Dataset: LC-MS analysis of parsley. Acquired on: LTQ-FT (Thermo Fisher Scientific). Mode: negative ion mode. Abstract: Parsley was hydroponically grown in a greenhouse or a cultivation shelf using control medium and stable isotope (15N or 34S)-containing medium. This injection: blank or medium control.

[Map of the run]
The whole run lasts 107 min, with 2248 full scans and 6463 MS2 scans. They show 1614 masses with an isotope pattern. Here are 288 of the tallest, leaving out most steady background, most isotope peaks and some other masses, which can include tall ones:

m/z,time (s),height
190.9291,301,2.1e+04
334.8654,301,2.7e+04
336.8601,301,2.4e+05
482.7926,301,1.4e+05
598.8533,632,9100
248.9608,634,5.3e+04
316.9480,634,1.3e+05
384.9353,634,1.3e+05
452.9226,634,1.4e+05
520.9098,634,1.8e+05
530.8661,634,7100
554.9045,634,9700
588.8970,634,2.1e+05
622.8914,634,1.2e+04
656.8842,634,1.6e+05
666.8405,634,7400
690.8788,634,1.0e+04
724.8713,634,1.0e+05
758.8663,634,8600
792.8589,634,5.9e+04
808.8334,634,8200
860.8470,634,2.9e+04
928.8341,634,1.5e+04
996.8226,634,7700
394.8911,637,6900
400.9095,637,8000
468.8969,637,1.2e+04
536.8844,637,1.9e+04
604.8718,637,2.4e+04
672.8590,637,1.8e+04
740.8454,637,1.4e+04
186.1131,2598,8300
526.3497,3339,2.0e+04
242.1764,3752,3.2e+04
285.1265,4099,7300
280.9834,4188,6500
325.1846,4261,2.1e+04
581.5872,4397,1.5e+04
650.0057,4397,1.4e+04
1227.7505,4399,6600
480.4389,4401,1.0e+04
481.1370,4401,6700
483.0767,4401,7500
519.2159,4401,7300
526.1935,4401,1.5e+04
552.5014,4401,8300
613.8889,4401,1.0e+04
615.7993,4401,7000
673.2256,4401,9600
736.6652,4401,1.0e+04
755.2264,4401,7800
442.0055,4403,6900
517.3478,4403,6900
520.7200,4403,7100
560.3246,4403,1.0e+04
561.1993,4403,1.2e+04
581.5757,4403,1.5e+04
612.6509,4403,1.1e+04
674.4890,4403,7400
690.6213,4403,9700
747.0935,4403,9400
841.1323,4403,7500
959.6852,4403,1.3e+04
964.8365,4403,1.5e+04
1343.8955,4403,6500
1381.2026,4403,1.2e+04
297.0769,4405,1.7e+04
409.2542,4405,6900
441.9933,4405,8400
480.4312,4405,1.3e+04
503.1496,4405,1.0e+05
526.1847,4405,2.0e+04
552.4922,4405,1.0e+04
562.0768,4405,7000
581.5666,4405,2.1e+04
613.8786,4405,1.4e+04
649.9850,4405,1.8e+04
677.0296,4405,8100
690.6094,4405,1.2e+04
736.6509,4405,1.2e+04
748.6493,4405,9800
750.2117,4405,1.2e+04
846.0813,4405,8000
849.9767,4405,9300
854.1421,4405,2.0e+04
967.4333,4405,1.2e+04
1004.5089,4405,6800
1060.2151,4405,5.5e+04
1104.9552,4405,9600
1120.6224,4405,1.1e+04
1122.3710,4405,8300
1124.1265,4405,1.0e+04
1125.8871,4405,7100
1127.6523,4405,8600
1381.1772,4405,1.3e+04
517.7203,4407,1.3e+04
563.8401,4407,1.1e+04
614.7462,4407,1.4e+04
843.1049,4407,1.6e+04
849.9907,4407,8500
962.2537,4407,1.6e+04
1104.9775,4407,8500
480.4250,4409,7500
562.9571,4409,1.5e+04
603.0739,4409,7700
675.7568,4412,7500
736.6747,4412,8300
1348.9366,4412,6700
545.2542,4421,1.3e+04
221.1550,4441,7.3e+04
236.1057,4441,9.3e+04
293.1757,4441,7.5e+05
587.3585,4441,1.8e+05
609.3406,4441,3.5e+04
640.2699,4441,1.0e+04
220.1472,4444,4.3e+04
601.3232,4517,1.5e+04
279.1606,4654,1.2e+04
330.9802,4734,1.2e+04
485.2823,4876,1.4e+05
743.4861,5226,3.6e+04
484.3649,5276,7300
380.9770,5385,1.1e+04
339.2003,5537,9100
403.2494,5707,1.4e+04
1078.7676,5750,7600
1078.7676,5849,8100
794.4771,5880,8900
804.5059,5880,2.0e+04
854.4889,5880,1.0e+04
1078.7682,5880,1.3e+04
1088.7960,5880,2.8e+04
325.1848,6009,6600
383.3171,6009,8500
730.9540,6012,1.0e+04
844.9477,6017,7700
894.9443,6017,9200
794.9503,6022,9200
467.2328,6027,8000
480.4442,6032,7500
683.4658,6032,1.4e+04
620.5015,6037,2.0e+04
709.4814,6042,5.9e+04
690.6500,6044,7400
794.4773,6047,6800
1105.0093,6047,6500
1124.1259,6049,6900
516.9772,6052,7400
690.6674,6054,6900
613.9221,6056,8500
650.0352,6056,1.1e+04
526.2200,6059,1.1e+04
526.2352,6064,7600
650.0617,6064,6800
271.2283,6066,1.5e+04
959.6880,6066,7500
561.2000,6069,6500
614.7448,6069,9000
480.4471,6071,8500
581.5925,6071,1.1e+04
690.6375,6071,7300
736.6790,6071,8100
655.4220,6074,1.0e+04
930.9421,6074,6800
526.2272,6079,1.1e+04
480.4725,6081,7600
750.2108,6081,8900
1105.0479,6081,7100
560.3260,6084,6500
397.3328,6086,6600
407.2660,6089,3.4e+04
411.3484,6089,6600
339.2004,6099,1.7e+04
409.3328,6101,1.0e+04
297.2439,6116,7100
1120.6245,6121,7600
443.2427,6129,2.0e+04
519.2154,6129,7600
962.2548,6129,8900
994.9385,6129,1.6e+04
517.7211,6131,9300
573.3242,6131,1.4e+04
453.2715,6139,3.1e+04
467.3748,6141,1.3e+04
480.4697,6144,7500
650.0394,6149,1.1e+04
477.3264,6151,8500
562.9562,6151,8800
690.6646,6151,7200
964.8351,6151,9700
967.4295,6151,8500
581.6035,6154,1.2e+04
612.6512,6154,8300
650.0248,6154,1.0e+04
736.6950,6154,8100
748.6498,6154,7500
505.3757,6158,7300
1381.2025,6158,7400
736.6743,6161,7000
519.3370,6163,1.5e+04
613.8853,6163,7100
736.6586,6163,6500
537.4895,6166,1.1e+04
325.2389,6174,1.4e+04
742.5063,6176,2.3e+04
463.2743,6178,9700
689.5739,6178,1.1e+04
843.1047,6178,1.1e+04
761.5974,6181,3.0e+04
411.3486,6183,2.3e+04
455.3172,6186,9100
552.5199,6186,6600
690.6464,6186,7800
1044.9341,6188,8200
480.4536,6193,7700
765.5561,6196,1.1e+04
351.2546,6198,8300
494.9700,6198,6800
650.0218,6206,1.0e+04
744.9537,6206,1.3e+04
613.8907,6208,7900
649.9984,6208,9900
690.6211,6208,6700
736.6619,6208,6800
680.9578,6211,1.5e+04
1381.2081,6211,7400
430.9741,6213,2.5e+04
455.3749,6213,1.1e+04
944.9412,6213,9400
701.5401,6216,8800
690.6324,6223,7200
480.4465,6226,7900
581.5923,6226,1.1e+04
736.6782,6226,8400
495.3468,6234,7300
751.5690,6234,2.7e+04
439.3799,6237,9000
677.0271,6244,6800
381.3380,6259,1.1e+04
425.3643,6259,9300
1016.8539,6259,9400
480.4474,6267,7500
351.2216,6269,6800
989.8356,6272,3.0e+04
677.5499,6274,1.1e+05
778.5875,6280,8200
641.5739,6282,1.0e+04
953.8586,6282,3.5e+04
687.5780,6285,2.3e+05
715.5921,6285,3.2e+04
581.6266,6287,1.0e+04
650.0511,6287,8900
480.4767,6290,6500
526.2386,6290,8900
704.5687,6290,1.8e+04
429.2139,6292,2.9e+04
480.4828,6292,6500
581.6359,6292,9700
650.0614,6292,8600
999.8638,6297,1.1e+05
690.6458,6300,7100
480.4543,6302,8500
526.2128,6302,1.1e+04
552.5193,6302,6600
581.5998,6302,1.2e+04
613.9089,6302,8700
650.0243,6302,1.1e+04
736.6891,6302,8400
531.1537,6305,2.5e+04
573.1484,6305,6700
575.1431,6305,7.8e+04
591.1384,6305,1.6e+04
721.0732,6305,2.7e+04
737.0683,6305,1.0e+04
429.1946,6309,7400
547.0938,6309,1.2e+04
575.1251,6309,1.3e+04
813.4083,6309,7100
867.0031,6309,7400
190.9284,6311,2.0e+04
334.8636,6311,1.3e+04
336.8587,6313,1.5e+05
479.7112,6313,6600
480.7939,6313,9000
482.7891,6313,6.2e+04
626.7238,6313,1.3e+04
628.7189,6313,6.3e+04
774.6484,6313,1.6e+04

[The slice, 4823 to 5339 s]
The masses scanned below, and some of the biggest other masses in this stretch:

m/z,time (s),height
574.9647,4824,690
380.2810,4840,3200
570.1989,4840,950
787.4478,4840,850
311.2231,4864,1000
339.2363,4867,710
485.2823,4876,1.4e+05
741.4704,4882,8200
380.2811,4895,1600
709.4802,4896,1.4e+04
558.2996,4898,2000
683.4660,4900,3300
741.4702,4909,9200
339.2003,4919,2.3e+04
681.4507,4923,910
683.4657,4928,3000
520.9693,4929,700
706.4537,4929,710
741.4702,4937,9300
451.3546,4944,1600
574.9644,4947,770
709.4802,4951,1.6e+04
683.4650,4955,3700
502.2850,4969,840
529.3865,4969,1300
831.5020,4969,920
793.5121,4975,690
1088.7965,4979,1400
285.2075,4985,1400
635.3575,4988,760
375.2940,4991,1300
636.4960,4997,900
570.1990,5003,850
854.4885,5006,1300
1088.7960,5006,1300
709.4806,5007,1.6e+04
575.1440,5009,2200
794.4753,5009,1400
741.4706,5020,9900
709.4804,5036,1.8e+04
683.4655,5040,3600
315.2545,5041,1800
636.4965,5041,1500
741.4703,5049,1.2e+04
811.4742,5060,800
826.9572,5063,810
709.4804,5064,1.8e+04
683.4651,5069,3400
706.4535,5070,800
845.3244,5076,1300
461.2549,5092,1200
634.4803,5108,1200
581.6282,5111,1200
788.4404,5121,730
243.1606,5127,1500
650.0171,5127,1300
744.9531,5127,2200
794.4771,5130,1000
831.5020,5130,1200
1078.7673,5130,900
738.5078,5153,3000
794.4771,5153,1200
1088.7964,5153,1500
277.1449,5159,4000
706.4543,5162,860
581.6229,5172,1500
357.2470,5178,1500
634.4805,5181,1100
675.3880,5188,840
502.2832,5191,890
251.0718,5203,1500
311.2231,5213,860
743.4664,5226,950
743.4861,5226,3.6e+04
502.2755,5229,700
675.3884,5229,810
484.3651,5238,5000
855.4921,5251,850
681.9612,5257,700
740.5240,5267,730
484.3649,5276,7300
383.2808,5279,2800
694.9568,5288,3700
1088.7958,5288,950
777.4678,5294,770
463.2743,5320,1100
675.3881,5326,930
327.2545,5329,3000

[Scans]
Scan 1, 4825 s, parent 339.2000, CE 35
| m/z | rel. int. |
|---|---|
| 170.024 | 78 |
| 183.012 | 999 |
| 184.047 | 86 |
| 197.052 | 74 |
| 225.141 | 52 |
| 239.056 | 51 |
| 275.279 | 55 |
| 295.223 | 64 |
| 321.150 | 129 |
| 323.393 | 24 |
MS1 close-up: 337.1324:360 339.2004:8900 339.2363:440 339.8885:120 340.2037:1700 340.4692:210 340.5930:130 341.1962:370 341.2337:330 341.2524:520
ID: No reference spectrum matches. Candidate ion formulas, none certain: C19H31O3S-, score 0.26.

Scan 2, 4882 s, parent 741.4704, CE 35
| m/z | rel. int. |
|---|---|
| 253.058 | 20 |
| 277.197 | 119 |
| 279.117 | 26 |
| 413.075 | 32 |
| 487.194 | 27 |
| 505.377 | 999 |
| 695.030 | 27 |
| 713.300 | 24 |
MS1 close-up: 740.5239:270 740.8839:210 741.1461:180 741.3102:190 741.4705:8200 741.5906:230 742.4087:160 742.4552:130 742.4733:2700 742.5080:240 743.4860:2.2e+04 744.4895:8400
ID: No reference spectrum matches. Candidate ion formulas, none certain: C42H65N2O9-, score 0.14.

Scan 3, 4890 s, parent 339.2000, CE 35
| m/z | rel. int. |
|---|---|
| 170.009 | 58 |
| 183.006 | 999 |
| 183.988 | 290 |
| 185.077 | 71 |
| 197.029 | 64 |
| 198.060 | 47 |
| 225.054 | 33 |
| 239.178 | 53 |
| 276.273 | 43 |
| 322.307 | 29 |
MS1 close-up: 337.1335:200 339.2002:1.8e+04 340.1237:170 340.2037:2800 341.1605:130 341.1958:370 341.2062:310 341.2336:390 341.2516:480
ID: Best ion formula, uncertain: C19H31O3S-. Some main peaks are unassigned, so the spectrum may be mixed.

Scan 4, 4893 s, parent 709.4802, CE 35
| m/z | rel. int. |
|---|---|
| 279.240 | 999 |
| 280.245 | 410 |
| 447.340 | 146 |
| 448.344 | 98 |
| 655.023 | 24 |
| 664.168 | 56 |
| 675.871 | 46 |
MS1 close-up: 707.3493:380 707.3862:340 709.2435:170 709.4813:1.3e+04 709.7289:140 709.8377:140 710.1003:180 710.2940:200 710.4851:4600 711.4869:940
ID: Ion formula C40H70O8P-; adduct and structure open. A better scan would help confirm this. Some main peaks are unassigned, so the spectrum may be mixed.

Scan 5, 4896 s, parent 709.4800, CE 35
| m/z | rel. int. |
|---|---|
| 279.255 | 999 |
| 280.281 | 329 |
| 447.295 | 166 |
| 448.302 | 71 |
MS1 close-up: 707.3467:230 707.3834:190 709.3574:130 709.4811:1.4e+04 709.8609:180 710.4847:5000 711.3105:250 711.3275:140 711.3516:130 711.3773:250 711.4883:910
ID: Ion formula C40H70O8P-; adduct and structure open. A better scan would help confirm this. Some main peaks are unassigned, so the spectrum may be mixed.

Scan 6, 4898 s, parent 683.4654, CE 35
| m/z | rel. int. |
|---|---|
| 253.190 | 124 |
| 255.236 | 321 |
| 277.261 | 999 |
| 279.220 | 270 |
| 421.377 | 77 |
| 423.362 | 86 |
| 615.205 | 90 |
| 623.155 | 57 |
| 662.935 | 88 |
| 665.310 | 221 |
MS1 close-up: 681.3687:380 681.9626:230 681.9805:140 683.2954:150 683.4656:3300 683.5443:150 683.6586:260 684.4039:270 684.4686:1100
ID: Best ion formula, uncertain: C38H68O8P-. A better scan would help confirm this. Some main peaks are unassigned, so the spectrum may be mixed.

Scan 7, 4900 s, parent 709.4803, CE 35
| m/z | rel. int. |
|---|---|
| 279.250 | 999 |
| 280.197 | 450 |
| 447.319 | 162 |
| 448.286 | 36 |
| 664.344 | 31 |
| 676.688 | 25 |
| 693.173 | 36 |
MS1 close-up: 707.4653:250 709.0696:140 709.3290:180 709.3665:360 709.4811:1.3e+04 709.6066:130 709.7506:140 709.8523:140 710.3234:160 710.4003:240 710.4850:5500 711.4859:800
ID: Ion formula C40H70O8P-; adduct and structure open. A better scan would help confirm this. Some main peaks are unassigned, so the spectrum may be mixed.

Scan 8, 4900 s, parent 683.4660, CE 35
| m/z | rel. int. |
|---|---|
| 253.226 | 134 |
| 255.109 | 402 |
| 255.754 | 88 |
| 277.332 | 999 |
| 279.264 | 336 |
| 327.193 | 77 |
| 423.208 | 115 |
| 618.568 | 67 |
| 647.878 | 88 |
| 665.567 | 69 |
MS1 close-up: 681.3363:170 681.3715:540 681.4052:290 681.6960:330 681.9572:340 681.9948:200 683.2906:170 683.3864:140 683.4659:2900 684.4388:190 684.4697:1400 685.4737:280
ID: Best ion formula, uncertain: C38H68O8P-. A better scan would help confirm this. Some main peaks are unassigned, so the spectrum may be mixed.

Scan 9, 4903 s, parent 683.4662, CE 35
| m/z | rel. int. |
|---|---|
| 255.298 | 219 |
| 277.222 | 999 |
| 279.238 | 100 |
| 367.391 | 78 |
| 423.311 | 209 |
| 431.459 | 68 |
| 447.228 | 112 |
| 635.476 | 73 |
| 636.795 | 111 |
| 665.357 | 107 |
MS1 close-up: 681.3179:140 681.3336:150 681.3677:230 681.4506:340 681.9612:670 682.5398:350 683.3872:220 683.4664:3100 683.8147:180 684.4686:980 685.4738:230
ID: Best ion formula, uncertain: C38H68O8P-. Some main peaks are unassigned, so the spectrum may be mixed.

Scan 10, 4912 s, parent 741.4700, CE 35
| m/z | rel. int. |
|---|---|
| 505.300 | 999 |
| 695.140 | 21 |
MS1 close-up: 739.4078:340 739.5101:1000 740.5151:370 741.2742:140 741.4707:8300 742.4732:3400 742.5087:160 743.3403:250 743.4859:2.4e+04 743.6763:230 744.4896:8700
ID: Best ion formula, uncertain: C40H70O10P-.

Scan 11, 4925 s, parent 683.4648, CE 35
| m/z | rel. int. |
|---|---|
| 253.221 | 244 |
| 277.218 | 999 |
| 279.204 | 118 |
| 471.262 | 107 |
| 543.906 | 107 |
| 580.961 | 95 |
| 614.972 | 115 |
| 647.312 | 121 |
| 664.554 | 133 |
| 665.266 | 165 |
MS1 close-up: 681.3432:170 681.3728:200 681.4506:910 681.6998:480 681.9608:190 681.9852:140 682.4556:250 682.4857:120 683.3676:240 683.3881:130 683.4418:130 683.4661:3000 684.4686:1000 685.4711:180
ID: Best ion formula, uncertain: C38H68O8P-. Some main peaks are unassigned, so the spectrum may be mixed.

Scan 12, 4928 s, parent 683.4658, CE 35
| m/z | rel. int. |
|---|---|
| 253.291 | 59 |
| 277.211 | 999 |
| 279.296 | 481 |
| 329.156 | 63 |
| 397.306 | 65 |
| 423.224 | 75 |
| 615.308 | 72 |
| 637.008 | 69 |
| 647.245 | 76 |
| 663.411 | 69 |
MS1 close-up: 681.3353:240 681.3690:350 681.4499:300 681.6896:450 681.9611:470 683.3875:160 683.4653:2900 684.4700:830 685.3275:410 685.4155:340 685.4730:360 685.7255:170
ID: Best ion formula, uncertain: C38H68O8P-.

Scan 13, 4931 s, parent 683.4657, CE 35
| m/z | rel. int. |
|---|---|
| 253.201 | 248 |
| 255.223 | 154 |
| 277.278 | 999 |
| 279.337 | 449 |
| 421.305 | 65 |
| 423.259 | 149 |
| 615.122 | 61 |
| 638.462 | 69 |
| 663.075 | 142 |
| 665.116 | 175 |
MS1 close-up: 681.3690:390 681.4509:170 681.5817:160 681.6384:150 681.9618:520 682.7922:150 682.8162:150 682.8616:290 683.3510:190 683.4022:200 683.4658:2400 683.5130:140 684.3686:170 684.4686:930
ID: Best ion formula, uncertain: C38H68O8P-. This ion alone may not settle the call. Some main peaks are unassigned, so the spectrum may be mixed.

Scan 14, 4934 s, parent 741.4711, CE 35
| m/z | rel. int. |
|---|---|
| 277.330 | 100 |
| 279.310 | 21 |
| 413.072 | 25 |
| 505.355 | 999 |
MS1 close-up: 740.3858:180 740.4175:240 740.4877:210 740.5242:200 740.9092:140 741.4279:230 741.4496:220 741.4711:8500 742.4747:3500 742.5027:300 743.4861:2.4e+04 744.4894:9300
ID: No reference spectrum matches. Candidate ion formulas, none certain: C47H65O7-, score 0.16.

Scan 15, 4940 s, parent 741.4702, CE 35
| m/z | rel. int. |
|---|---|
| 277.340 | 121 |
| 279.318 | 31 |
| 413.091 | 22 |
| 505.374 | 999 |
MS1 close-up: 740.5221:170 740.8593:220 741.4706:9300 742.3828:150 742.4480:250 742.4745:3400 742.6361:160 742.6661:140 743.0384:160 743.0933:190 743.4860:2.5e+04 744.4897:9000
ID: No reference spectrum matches. Candidate ion formulas, none certain: C40H70O10P-, score 0.71; C42H65N2O9-, score 0.15. The first would be C40H71O10P as [M-H]-.

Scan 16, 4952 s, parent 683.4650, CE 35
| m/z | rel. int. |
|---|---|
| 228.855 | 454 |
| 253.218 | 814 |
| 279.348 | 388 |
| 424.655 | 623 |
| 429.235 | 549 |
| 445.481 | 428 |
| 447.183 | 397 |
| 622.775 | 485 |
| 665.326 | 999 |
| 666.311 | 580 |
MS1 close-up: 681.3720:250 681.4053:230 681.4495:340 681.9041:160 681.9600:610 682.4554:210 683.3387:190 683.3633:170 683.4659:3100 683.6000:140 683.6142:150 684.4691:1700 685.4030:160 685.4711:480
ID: Best ion formula, uncertain: C38H68O8P-. Some main peaks are unassigned, so the spectrum may be mixed.

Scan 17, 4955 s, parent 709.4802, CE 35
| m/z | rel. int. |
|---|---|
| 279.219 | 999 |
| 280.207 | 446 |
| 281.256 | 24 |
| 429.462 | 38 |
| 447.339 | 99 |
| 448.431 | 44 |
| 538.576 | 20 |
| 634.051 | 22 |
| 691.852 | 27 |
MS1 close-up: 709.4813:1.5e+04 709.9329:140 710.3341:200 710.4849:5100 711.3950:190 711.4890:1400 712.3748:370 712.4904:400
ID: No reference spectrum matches. Candidate ion formulas, none certain: C42H65N2O7-, score 0.28.

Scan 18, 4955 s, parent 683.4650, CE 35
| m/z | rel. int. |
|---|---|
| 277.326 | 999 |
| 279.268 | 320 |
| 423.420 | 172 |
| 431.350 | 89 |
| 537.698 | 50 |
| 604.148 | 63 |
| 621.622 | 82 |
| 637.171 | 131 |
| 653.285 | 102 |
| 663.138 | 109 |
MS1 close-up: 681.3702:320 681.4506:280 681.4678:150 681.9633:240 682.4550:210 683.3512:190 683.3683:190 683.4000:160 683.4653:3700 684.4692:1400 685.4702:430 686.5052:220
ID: Best ion formula, uncertain: C38H68O8P-. A better scan would help confirm this. Some main peaks are unassigned, so the spectrum may be mixed.

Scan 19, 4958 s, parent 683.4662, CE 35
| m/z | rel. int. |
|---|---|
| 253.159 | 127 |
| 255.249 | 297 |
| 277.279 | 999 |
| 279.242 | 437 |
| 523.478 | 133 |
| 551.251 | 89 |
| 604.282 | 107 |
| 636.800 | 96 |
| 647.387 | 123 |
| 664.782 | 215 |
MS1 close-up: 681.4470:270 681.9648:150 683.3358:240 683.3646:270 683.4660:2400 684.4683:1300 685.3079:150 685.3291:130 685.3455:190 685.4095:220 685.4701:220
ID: Best ion formula, uncertain: C38H68O8P-. A better scan would help confirm this. Some main peaks are unassigned, so the spectrum may be mixed.

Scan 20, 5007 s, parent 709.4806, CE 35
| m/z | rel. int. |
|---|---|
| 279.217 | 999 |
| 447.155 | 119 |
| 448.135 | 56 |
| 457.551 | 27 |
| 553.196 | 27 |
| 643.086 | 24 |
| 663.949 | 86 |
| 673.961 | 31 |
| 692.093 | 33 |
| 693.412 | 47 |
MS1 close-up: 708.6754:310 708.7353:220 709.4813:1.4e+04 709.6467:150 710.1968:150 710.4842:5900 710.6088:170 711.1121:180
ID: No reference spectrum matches. Candidate ion formulas, none certain: C40H70O8P-, score 0.20.

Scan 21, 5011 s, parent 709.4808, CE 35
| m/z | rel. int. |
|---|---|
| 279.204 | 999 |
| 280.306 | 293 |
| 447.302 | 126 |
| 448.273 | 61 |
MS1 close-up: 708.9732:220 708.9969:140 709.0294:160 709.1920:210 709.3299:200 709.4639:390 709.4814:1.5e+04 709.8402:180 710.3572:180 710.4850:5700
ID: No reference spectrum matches. Candidate ion formulas, none certain: C42H65N2O7-, score 0.10.

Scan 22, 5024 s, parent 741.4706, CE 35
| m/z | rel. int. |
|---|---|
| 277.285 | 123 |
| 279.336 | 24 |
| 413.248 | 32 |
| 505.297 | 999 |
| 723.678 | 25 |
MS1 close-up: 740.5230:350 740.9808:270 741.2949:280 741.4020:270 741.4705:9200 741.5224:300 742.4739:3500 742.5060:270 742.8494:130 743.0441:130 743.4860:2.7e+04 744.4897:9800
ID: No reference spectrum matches. Candidate ion formulas, none certain: C47H65O7-, score 0.11.

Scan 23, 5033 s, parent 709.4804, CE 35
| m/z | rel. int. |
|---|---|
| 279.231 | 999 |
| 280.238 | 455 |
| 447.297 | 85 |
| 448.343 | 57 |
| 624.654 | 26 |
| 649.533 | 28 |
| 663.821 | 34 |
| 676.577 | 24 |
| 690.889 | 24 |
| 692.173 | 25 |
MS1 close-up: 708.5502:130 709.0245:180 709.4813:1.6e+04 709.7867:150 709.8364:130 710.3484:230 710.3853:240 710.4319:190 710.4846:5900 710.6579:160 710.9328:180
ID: Best ion formula, uncertain: C40H70O8P-. A better scan would help confirm this.

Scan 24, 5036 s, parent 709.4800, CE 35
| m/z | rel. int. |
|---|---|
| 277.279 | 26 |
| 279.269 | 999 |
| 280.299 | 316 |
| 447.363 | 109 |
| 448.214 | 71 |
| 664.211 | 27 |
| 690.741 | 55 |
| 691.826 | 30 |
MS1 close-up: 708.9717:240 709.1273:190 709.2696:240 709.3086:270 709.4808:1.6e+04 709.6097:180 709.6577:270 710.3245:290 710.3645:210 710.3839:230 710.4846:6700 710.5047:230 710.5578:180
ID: Best ion formula, uncertain: C40H70O8P-. A better scan would help confirm this. (p = 0.72).
Candidates for C40H71O8P [M-H]-, with the chance of each:
- CCCCC=CCC=CCCCCCCCC(=O)OCC(COP(=O)(O)OCC)OC(=O)CCCCCCCC=CCC=CCCCCC (6%)
- CCCCCC=CCC=CCCCCCCCC(=O)OCC(COP(=O)(O)OC)OC(=O)CCCCCCCC=CCC=CCCCCC (4%)
- none of these (90%)
Peak assignments:
- 447.363 C25H52O4P-
- 279.269 C19H35O-

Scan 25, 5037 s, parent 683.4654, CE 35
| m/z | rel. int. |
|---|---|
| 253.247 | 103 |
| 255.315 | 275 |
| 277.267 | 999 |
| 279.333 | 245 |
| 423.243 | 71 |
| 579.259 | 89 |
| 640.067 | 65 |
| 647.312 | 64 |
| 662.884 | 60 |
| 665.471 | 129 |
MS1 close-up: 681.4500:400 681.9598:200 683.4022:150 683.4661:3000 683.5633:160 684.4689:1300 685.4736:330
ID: Best ion formula, uncertain: C38H68O8P-. (p = 0.56)

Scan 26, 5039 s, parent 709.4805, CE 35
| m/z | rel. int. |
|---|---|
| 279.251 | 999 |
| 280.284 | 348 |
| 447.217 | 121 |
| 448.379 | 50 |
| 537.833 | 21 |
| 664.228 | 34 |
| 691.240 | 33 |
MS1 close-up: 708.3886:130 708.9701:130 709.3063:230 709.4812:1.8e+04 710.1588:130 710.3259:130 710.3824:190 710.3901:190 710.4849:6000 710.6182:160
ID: Best ion formula, uncertain: C40H70O8P-. A better scan would help confirm this. Some main peaks are unassigned, so the spectrum may be mixed.

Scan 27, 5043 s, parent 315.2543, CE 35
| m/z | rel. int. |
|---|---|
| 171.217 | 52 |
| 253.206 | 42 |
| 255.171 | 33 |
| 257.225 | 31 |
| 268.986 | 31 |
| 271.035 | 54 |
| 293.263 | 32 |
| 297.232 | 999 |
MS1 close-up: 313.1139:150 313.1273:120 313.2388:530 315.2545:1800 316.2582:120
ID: Best ion formula, uncertain: C18H35O4-. Some main peaks are unassigned, so the spectrum may be mixed.

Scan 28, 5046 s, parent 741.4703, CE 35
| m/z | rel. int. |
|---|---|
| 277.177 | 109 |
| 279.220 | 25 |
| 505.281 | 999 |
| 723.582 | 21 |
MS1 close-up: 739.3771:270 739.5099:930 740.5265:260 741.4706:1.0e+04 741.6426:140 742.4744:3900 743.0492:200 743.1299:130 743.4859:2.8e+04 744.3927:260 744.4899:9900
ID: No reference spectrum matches. No formula scored well.

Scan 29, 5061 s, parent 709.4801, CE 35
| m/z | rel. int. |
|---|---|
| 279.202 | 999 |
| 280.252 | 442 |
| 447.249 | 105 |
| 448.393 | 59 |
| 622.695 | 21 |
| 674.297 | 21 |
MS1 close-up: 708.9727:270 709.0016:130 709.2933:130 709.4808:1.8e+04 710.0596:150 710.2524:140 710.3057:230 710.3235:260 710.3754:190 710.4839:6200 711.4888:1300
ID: Ion formula C40H70O8P-; adduct and structure open. A better scan would help confirm this. Some main peaks are unassigned, so the spectrum may be mixed.

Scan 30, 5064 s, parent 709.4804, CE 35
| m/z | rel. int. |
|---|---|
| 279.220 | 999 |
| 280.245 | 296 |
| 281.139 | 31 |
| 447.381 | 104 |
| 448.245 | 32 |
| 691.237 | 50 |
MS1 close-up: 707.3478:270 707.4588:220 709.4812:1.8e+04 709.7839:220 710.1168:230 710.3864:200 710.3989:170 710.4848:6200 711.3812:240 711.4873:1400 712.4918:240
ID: Ion formula C40H70O8P-; adduct and structure open. A better scan would help confirm this.

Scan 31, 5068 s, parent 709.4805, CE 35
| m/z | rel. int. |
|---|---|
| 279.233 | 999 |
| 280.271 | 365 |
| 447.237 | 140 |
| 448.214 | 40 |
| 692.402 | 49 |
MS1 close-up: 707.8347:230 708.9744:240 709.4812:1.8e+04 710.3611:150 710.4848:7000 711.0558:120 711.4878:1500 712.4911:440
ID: C40H70O8P-; most likely C40H71O8P as [M-H]-. No structure assigned. (p = 0.92). Likely class: Glycerophospholipids.
Peak assignments:
- 279.233 C18H31O2-

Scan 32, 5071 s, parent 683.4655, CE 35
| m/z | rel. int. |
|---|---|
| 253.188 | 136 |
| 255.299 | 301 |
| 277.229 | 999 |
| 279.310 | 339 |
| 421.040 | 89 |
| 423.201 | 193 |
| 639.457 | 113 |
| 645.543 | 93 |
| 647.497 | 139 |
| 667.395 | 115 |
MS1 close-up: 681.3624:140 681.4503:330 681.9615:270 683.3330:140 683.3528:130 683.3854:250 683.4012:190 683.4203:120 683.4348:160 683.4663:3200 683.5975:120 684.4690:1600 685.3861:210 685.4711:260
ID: Best ion formula, uncertain: C38H68O8P-.

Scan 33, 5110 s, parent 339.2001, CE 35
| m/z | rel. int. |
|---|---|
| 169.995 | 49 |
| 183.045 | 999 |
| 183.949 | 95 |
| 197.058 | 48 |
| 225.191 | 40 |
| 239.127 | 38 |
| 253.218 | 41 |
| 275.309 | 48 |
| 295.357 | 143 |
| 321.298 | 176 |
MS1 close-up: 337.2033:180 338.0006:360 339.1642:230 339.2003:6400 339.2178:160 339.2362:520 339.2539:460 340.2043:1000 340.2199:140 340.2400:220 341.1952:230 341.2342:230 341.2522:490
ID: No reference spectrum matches. Candidate ion formulas, none certain: C19H31O3S-, score 0.21.

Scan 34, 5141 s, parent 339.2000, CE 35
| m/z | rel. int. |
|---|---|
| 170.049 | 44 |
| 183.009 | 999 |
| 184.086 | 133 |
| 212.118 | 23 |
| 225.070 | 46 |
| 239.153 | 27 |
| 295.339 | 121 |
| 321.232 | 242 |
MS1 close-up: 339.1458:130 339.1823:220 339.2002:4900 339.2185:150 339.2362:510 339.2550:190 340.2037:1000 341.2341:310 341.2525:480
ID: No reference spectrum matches. Candidate ion formulas, none certain: C19H31O3S-, score 0.09.

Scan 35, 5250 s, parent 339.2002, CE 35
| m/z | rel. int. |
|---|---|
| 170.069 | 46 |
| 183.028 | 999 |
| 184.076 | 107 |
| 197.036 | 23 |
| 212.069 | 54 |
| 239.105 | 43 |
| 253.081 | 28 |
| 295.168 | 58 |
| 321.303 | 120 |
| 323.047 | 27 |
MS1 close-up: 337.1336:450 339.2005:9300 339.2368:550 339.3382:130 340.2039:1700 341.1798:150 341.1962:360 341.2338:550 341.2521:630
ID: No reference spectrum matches. Candidate ion formulas, none certain: C19H31O3S-, score 0.17.

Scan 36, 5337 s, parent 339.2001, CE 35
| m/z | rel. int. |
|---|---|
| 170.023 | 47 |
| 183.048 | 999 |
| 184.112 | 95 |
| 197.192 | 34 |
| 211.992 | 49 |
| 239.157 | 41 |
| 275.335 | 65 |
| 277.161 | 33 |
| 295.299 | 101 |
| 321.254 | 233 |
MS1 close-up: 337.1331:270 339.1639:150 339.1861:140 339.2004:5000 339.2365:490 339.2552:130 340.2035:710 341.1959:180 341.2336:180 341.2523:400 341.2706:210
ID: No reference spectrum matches. Candidate ion formulas, none certain: C19H31O3S-, score 0.28.

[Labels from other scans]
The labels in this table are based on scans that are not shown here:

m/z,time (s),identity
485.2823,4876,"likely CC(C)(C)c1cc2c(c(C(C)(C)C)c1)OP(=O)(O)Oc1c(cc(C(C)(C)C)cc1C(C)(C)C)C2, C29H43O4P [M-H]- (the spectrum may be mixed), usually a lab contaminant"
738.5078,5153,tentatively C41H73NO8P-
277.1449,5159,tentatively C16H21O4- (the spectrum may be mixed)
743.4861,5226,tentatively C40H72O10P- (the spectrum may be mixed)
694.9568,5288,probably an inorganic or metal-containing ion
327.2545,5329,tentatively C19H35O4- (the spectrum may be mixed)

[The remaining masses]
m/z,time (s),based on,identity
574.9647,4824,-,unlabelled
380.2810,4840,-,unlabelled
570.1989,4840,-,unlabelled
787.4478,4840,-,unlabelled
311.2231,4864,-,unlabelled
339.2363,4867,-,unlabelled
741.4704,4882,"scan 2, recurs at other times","unlabelled (perhaps background, or a peak's tail)"
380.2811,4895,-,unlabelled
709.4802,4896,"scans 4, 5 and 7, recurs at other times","probably C40H70O8P- (the spectrum may be mixed) (perhaps background, or a peak's tail)"
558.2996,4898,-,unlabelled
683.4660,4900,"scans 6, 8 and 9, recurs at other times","tentatively C38H68O8P- (the spectrum may be mixed) (perhaps background, or a peak's tail)"
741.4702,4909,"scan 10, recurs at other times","tentatively C40H70O10P- (perhaps background, or a peak's tail)"
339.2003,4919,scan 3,tentatively C19H31O3S- (the spectrum may be mixed)
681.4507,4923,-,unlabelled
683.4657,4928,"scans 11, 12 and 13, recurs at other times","tentatively C38H68O8P- (the spectrum may be mixed) (perhaps background, or a peak's tail)"
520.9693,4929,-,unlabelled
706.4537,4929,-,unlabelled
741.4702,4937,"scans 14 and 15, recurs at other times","unlabelled (perhaps background, or a peak's tail)"
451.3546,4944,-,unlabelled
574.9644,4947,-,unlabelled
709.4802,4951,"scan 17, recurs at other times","unlabelled (perhaps background, or a peak's tail)"
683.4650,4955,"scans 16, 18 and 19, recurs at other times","tentatively C38H68O8P- (the spectrum may be mixed) (perhaps background, or a peak's tail)"
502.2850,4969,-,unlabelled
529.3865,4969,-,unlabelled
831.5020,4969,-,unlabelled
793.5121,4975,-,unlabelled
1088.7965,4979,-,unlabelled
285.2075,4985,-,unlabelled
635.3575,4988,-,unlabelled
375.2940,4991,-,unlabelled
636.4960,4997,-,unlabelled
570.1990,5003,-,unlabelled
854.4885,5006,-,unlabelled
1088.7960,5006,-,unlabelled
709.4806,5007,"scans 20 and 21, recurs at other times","unlabelled (perhaps background, or a peak's tail)"
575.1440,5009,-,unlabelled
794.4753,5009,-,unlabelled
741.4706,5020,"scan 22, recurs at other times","unlabelled (perhaps background, or a peak's tail)"
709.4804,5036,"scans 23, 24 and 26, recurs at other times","tentatively C40H70O8P- (perhaps background, or a peak's tail)"
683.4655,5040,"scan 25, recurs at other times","tentatively C38H68O8P- (perhaps background, or a peak's tail)"
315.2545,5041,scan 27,tentatively C18H35O4- (the spectrum may be mixed)
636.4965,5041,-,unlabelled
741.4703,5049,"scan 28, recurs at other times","unlabelled (perhaps background, or a peak's tail)"
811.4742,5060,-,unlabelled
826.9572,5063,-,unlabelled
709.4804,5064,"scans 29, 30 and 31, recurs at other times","probably C40H71O8P [M-H]- (perhaps background, or a peak's tail)"
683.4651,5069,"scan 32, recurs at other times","tentatively C38H68O8P- (perhaps background, or a peak's tail)"
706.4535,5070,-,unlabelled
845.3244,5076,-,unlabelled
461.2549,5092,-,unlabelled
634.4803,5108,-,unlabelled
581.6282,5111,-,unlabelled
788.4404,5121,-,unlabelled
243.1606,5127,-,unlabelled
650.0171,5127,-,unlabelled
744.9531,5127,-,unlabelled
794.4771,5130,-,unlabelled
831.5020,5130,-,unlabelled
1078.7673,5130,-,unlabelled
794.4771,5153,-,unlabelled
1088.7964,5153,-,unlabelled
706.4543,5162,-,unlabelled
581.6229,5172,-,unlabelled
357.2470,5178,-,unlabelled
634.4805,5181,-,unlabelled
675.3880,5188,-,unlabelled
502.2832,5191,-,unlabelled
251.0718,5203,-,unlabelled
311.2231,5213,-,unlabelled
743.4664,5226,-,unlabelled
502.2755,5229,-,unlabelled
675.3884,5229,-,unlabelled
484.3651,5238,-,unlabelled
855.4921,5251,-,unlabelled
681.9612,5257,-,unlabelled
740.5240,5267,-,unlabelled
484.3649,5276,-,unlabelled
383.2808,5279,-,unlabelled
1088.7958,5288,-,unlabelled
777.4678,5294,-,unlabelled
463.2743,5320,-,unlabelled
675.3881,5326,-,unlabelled